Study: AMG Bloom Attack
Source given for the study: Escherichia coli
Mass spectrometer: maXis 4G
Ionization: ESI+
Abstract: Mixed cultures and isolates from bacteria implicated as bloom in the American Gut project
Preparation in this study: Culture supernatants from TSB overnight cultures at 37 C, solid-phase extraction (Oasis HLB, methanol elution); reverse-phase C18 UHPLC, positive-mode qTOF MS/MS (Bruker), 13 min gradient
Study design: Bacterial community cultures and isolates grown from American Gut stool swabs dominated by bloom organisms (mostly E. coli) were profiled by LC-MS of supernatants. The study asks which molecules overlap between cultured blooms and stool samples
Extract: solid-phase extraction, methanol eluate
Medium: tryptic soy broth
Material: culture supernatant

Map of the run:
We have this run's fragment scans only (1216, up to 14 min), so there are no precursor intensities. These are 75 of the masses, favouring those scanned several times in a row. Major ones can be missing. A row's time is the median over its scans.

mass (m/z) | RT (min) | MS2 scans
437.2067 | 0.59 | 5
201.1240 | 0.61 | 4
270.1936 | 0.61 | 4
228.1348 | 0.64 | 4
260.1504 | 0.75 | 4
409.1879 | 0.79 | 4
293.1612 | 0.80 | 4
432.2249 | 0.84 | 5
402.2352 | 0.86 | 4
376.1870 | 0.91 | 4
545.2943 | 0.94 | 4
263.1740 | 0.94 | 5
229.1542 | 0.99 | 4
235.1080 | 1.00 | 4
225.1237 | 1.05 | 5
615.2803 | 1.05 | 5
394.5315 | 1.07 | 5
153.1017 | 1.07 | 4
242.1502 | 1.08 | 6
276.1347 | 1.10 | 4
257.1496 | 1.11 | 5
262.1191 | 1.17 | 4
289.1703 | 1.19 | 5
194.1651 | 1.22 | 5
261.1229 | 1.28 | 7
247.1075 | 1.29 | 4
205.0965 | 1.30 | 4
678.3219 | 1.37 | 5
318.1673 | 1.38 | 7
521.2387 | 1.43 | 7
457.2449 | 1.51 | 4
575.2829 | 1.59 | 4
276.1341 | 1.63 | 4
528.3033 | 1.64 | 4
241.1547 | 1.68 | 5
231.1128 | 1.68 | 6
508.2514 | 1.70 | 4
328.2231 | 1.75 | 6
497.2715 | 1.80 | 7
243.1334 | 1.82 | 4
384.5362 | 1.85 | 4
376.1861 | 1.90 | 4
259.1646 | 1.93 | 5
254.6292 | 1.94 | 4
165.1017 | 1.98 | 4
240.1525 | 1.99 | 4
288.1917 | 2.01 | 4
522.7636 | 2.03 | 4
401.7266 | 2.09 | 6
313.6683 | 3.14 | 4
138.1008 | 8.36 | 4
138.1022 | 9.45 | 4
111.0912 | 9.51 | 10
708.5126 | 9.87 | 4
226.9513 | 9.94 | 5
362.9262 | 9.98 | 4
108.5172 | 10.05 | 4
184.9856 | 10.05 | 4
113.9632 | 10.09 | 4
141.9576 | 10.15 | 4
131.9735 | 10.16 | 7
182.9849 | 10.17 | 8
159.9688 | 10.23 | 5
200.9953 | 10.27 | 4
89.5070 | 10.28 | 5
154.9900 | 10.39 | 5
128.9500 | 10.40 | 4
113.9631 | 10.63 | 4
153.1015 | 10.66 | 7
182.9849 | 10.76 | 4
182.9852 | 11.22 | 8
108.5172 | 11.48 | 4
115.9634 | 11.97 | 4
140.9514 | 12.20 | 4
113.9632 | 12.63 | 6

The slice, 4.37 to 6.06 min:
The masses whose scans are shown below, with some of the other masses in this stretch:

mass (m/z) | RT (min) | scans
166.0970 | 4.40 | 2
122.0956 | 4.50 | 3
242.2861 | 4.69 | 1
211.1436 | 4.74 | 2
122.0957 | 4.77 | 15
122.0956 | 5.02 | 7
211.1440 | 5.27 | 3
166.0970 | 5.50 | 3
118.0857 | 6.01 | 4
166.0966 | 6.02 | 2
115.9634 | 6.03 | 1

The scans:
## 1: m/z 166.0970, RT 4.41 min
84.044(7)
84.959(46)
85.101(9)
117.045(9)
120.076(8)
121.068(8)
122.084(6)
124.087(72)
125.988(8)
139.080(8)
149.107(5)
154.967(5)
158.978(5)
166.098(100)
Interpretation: Ion C8H12N3O+, likely [M+H]+ of C8H11N3O; structure open. A better scan would help confirm this. Confidence 0.89.
Fragment ions:
  166.098 = C8H12N3O+ precursor
  124.087 = C6H10N3+
  117.045 = C7H5N2+
  84.044 = C4H6NO+

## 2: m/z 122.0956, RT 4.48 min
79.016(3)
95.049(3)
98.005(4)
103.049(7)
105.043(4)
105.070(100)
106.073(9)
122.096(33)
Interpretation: Composition C8H12N+; not identified further. Confidence 0.97. Likely class: Benzene and substituted derivatives. A better scan would help confirm this.
Fragment ions:
  122.096 = C8H12N+ precursor
  105.070 = C8H9+

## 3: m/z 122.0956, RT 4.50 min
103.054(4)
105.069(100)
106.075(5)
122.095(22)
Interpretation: Composition C8H12N+; not identified further. Confidence 1.00.
Fragment ions:
  122.095 = C8H12N+ precursor
  105.069 = C8H9+

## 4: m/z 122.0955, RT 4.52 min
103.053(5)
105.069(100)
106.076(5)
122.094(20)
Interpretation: Composition C8H12N+; not identified further. Confidence 1.00.
Fragment ions:
  105.069 = C8H9+

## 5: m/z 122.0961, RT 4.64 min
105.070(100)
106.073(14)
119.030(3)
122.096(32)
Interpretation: Composition C8H12N+; not identified further. A better scan would help confirm this. Confidence 0.93.
Fragment ions:
  122.096 = C8H12N+ precursor
  105.070 = C8H9+

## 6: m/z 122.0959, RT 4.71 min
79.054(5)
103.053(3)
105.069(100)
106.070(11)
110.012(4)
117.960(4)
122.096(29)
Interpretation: Composition C8H12N+; not identified further. A better scan would help confirm this. Confidence 0.97.
Fragment ions:
  122.096 = C8H12N+ precursor
  105.069 = C8H9+
  79.054 = C6H7+

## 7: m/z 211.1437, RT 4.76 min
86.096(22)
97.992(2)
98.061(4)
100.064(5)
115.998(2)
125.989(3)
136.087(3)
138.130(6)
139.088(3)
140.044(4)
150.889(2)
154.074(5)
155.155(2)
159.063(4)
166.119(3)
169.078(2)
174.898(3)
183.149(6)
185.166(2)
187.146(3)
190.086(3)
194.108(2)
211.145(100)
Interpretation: Tentatively Cyclo(proline-leucine), CC(C)CC1NC(=O)C2CCCN2C1=O or a related isomer (C11H18N2O2, [M+H]+). A better scan would help confirm this. Confidence 0.57.
Fragment ions:
  211.145 = C11H19N2O2+ precursor
  183.149 = C10H19N2O+
  155.155 = C9H19N2+
  139.088 = C7H11N2O+
  98.061 = C5H8NO+
  86.096 = C5H12N+

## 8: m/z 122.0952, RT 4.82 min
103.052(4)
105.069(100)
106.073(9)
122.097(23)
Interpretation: Composition C8H12N+; not identified further. Confidence 0.98. Likely class: Benzene and substituted derivatives. A better scan would help confirm this.
Fragment ions:
  122.097 = C8H12N+ precursor
  105.069 = C8H9+

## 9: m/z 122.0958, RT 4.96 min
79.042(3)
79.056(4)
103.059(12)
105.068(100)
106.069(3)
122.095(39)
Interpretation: Composition C8H12N+; not identified further. A better scan would help confirm this.

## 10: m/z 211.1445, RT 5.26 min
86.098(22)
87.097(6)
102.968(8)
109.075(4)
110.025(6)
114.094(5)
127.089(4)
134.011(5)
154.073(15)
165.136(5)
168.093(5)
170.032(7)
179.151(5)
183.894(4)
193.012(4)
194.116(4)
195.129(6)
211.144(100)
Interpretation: Ion C11H19N2O2+, likely [M+H]+ of C11H18N2O2; structure open.

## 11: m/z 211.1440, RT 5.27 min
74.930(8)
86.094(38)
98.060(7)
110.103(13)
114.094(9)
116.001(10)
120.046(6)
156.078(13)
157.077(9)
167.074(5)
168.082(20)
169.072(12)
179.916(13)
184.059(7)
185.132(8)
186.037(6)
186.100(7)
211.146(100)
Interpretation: Composition C11H19N2O2+; not identified further. A better scan would help confirm this. Some main peaks are unassigned, so the spectrum may be mixed.

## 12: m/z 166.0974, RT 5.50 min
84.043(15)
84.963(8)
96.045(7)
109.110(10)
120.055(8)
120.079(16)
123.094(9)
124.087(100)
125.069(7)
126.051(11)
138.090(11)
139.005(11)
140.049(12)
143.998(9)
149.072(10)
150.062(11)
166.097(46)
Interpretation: Ion C8H12N3O+, likely [M+H]+ of C8H11N3O; structure open. Confidence 0.79.
Candidates for C8H11N3O [M+H]+, with the chance of each:
  CC(=O)Nc1ccc(C)c(N)n1 (in silico): 0.04
  CC(=O)Nc1cc(C)cc(N)n1 (in silico): 0.04
  CC(=O)Nc1nc(N)ccc1C (in silico): 0.03
  not listed: 0.89
Fragment ions:
  166.097 = C8H12N3O+ precursor
  149.072 = C8H9N2O+
  125.069 = C6H9N2O+
  124.087 = C6H10N3+
  120.055 = C6H6N3+
  96.045 = C5H6NO+
  84.043 = C4H6NO+

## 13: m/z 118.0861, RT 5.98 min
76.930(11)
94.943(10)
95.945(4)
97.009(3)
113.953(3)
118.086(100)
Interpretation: Composition C5H12NO2+; not identified further. A better scan would help confirm this.

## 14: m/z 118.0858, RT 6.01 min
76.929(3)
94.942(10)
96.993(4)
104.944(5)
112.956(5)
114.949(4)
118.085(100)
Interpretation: Ion formula probably C5H12NO2+. A better scan would help confirm this.

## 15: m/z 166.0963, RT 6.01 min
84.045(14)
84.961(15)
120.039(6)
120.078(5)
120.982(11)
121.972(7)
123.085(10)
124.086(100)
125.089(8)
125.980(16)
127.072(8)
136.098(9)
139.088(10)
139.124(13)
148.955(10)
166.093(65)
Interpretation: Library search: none. Ranked ion formulas (unconfirmed): C8H12N3O+, score 0.10. Precursor loses C2H2O to 124.086. Low-mass fragments fit 84.045 C4H6NO+.

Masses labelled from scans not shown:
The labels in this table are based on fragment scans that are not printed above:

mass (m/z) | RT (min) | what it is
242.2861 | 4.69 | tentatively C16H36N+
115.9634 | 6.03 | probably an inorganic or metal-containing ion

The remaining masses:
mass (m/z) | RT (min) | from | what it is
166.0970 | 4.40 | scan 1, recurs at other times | probably C8H11N3O [M+H]+ (perhaps background, or a peak's tail)
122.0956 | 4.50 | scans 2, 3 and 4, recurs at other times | probably C8H12N+ (perhaps background, or a peak's tail)
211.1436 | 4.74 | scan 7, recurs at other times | tentatively Cyclo(proline-leucine) or an isomer, C11H18N2O2 [M+H]+ (perhaps background, or a peak's tail)
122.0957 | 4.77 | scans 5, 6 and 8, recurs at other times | probably C8H12N+ (perhaps background, or a peak's tail)
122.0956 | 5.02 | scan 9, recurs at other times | probably C8H12N+ (perhaps background, or a peak's tail)
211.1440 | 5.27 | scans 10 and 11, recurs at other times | probably C11H18N2O2 [M+H]+ (perhaps background, or a peak's tail)
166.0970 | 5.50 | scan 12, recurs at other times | probably C8H11N3O [M+H]+ (perhaps background, or a peak's tail)
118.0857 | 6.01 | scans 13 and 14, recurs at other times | probably C5H12NO2+ (perhaps background, or a peak's tail)
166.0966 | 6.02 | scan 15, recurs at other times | unassigned (perhaps background, or a peak's tail)